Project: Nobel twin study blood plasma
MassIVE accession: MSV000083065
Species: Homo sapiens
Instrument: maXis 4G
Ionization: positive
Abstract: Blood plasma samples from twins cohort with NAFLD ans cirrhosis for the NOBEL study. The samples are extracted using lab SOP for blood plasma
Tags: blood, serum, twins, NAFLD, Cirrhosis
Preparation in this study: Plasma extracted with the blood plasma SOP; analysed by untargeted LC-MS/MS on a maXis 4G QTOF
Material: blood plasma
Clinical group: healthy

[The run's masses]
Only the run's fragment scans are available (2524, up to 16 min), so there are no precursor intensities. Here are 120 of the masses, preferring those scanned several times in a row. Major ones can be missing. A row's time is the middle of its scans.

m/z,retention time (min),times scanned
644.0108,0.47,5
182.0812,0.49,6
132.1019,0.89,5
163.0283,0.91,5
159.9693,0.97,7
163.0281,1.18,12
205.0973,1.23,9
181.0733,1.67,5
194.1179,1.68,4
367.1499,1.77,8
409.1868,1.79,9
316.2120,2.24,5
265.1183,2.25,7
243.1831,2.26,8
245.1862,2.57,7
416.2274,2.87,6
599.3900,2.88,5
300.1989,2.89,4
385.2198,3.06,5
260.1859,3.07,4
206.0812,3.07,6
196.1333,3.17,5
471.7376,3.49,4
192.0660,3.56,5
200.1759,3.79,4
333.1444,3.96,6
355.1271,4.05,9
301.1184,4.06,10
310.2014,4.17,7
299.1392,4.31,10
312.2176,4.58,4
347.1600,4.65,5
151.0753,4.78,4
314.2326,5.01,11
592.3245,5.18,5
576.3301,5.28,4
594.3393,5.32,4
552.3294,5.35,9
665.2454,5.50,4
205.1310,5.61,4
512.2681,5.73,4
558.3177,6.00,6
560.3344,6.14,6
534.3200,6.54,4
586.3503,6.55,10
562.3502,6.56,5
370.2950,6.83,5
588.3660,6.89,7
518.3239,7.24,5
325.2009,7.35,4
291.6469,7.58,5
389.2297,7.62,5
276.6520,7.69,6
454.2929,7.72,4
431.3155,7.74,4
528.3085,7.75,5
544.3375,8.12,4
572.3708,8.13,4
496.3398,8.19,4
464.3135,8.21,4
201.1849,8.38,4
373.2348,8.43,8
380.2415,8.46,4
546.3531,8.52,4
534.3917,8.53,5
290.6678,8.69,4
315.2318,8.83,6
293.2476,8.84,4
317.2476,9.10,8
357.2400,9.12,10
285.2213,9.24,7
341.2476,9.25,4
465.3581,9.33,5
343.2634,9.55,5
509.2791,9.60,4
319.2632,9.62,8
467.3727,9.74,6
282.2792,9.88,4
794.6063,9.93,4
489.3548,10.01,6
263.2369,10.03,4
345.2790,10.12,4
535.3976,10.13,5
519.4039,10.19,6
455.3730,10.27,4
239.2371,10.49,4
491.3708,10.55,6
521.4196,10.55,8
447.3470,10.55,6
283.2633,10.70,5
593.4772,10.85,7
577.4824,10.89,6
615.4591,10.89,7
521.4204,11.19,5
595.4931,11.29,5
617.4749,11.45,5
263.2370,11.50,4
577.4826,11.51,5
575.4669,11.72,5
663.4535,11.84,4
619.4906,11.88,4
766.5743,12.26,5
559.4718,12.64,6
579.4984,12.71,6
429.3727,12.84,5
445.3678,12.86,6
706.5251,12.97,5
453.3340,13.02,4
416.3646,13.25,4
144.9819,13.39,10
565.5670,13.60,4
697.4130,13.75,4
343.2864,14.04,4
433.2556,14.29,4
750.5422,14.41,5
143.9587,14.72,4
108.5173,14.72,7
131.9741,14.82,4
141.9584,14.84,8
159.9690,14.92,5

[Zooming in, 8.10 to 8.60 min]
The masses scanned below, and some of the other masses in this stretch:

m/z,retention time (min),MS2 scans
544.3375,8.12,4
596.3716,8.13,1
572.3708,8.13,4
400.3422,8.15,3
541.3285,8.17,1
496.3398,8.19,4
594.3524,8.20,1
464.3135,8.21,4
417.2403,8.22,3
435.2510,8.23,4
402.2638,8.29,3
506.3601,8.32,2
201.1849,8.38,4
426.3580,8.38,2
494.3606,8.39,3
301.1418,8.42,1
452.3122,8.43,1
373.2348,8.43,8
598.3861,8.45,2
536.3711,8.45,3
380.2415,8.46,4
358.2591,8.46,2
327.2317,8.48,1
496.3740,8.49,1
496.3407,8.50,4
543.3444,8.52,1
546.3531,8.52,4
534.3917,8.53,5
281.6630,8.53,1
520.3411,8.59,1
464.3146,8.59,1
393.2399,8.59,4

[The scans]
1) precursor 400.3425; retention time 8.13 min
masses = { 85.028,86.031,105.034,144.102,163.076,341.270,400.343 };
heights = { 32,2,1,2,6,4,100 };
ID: acylcarnitine; CAR 16:0; C23H45NO4; [M+H]+.
Peak formulas, by exact mass:
  400.343 = C23H46NO4+ precursor
  163.076 = C10H11O2+
  144.102 = C7H14NO2+
  105.034 = C7H5O+
  85.028 = C4H5O2+

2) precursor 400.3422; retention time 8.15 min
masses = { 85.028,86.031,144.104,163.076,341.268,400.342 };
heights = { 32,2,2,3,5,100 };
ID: The ion is C23H46NO4+. Likely class: Fatty Acyls.
Peak formulas, by exact mass:
  400.342 = C23H46NO4+ precursor
  341.268 = C20H37O4+ (C3H9N lost)
  163.076 = C10H11O2+
  85.028 = C4H5O2+

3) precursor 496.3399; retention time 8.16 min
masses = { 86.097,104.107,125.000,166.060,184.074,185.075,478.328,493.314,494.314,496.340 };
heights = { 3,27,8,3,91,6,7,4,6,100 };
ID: [M+H]+ of LPC 16:0, C24H50NO7P (rule-based lipid annotation).
Peak formulas, by exact mass:
  496.340 = C24H51NO7P+ precursor
  478.328 = C24H49NO6P+ (H2O lost)
  184.074 = C5H15NO4P+
  125.000 = C2H6O4P+
  104.107 = C5H14NO+

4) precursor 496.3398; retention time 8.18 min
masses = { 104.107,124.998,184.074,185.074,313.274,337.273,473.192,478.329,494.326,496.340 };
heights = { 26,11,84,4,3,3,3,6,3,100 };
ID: Fragments are those of a lysophosphatidylcholine. Mass fits LPC 16:0, C24H50NO7P, as [M+H]+. Branching and the place of the chain on the backbone are not determined.
Peak formulas, by exact mass:
  496.340 = C24H51NO7P+ precursor
  478.329 = C24H49NO6P+ (H2O lost)
  184.074 = C5H15NO4P+
  104.107 = C5H14NO+

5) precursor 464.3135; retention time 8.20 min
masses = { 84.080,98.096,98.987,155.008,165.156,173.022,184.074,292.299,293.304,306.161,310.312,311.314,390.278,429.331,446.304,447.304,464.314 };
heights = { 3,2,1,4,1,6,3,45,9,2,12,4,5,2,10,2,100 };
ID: C23H47NO6P+; most likely C23H46NO6P as [M+H]+. No structure assigned. Likely class: Glycerophospholipids.
Chance of each structure for C23H46NO6P [M+H]+:
  CCCCCC=CCC=CCCCCCCCCNCCOP(=O)(O)OCC(O)CO (in silico): 0.14
  not listed: 0.86
Peak formulas, by exact mass:
  464.314 = C23H47NO6P+ precursor
  292.299 = C20H38N+
  184.074 = C5H15NO4P+
  98.096 = C6H12N+
  84.080 = C5H10N+

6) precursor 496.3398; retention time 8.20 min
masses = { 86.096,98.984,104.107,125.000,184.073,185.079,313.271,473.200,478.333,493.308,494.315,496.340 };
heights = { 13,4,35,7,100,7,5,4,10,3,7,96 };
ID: Lipid: LPC 16:0 (C24H50NO7P, [M+H]+). Branching and the place of the chain on the backbone are not determined.
Peak formulas, by exact mass:
  496.340 = C24H51NO7P+ precursor
  184.073 = C5H15NO4P+
  125.000 = C2H6O4P+
  104.107 = C5H14NO+
  86.096 = C5H12N+

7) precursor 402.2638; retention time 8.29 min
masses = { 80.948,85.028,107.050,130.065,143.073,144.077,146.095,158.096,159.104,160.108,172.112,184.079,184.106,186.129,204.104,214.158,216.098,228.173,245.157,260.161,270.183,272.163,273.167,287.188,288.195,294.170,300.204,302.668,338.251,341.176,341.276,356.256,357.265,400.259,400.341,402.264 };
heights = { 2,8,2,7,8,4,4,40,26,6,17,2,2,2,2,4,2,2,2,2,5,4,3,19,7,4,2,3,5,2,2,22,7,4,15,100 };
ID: The ion is C24H36NO4+.
Peak formulas, by exact mass:
  402.264 = C24H36NO4+ precursor
  357.265 = C23H35NO2+•
  294.170 = C16H24NO4+
  288.195 = C18H26NO2+
  287.188 = C18H25NO2+•
  228.173 = C16H22N+
  214.158 = C15H20N+
  186.129 = C13H16N+
  172.112 = C12H14N+
  159.104 = C11H13N+•
  158.096 = C11H12N+
  143.073 = C10H9N+•
  130.065 = C9H8N+
  107.050 = C7H7O+
  85.028 = C4H5O2+

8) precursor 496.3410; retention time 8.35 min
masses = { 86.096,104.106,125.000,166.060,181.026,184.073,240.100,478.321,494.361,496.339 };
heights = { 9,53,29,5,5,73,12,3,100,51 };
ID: Level 3: LPC 16:0 | C24H50NO7P | [M+H]+.
Peak formulas, by exact mass:
  496.339 = C24H51NO7P+ precursor
  240.100 = C8H19NO5P+
  184.073 = C5H15NO4P+
  181.026 = C5H10O5P+
  125.000 = C2H6O4P+
  104.106 = C5H14NO+
  86.096 = C5H12N+

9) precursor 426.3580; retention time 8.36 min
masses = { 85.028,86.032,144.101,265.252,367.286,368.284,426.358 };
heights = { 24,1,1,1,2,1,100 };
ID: The ion is C25H48NO4+. Likely class: Fatty Acyls.
Peak formulas, by exact mass:
  426.358 = C25H48NO4+ precursor
  144.101 = C7H14NO2+
  85.028 = C4H5O2+

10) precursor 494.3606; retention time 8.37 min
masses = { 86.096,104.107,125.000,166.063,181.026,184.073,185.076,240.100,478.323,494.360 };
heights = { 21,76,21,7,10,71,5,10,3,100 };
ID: C25H53NO6P+; most likely C25H52NO6P as [M+H]+. No structure assigned. Likely class: Glycerophospholipids.
Peak formulas, by exact mass:
  494.360 = C25H53NO6P+ precursor
  240.100 = C8H19NO5P+
  184.073 = C5H15NO4P+
  181.026 = C5H10O5P+
  166.063 = C5H13NO3P+
  125.000 = C2H6O4P+
  104.107 = C5H14NO+
  86.096 = C5H12N+

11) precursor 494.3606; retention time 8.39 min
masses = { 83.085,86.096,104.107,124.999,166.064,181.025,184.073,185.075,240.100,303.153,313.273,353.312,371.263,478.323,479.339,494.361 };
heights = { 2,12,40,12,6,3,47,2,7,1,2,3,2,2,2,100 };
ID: C25H53NO6P+; most likely C25H52NO6P as [M+H]+. No structure assigned. Likely class: Glycerophospholipids.
Peak formulas, by exact mass:
  494.361 = C25H53NO6P+ precursor
  313.273 = C19H37O3+
  240.100 = C8H19NO5P+
  184.073 = C5H15NO4P+
  181.025 = C5H10O5P+
  124.999 = C2H6O4P+
  104.107 = C5H14NO+
  86.096 = C5H12N+
  83.085 = C6H11+

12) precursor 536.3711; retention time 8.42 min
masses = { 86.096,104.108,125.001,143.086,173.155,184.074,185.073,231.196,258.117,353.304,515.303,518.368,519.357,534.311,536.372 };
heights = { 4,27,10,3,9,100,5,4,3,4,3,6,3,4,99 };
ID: [M+H]+ of LPC 19:1, C27H54NO7P (rule-based lipid annotation).
Peak formulas, by exact mass:
  536.372 = C27H55NO7P+ precursor
  353.304 = C22H41O3+
  184.074 = C5H15NO4P+
  104.108 = C5H14NO+
  86.096 = C5H12N+

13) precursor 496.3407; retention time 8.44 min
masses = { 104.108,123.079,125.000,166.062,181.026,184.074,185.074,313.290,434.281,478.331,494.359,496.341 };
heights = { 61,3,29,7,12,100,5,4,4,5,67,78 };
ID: Lipid: LPC 16:0 (C24H50NO7P, [M+H]+).
Peak formulas, by exact mass:
  496.341 = C24H51NO7P+ precursor
  184.074 = C5H15NO4P+
  181.026 = C5H10O5P+
  166.062 = C5H13NO3P+
  125.000 = C2H6O4P+
  104.108 = C5H14NO+

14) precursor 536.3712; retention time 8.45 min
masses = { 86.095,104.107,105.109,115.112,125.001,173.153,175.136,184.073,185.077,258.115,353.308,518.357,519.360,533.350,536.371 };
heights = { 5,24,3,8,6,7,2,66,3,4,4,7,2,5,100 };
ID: lysophosphatidylcholine; LPC 19:1; C27H54NO7P; [M+H]+. Double-bond position and branching are not determined.
Peak formulas, by exact mass:
  536.371 = C27H55NO7P+ precursor
  184.073 = C5H15NO4P+
  173.153 = C10H21O2+
  115.112 = C7H15O+
  104.107 = C5H14NO+

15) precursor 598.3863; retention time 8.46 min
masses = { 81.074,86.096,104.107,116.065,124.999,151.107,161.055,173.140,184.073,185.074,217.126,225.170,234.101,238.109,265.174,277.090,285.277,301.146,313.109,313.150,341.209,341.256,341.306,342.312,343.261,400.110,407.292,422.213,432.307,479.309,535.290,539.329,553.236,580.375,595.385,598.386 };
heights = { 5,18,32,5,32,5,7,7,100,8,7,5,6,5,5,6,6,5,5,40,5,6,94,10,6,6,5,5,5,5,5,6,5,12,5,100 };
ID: Lipid: LPC 24:5 (C32H56NO7P, [M+H]+).
Peak formulas, by exact mass:
  598.386 = C32H57NO7P+ precursor
  580.375 = C32H55NO6P+ (H2O lost)
  407.292 = C21H44O5P+
  341.209 = C15H34O6P+
  184.073 = C5H15NO4P+
  124.999 = C2H6O4P+
  104.107 = C5H14NO+
  86.096 = C5H12N+

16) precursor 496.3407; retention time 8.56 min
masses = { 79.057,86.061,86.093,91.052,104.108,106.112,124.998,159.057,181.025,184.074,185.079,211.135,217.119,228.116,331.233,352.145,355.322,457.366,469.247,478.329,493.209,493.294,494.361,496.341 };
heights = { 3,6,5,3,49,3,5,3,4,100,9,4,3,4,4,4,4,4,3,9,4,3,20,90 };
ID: LPC 16:0, C24H50NO7P, [M+H]+; lysophosphatidylcholine by its class-specific fragments.
Peak formulas, by exact mass:
  496.341 = C24H51NO7P+ precursor
  478.329 = C24H49NO6P+ (H2O lost)
  184.074 = C5H15NO4P+
  104.108 = C5H14NO+

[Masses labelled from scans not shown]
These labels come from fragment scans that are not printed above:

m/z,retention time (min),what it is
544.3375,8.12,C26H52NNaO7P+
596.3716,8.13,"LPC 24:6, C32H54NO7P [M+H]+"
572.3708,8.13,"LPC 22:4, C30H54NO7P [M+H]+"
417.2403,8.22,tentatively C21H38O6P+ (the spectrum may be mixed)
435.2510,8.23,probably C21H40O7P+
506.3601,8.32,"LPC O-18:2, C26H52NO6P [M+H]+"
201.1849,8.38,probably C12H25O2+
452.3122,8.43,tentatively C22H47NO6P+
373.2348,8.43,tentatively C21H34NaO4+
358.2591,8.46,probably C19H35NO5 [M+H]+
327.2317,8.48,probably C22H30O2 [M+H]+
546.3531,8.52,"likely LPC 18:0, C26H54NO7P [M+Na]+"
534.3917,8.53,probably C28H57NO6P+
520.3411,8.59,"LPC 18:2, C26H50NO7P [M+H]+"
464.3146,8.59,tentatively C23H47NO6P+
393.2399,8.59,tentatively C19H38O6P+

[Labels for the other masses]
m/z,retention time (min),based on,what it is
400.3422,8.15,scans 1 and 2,"CAR 16:0, C23H45NO4 [M+H]+"
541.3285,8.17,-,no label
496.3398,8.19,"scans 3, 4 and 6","LPC 16:0, C24H50NO7P [M+H]+"
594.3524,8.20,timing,probably [M+Na]+ of the molecule that gives 572.3708 (LPC 22:4)
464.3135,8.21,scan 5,probably C23H46NO6P [M+H]+
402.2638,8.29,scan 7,C24H36NO4+
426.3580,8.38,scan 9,C25H48NO4+
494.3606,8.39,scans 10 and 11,probably C25H52NO6P [M+H]+
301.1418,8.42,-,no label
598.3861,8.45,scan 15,"LPC 24:5, C32H56NO7P [M+H]+"
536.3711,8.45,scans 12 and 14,"LPC 19:1, C27H54NO7P [M+H]+"
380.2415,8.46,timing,probably [M+Na]+ of the molecule that gives 358.2591 (C19H35NO5)
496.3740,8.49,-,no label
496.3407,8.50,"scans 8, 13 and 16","LPC 16:0, C24H50NO7P [M+H]+"
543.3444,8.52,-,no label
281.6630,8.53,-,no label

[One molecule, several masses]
- At 8.13 min, 2 masses probably come from one molecule, LPC 22:4 (C30H54NO7P): 572.3708 [M+H]+ and 594.3524 [M+Na]+.
- At 8.46 min, 2 masses probably come from one molecule, C19H35NO5: 358.2591 [M+H]+ and 380.2415 [M+Na]+.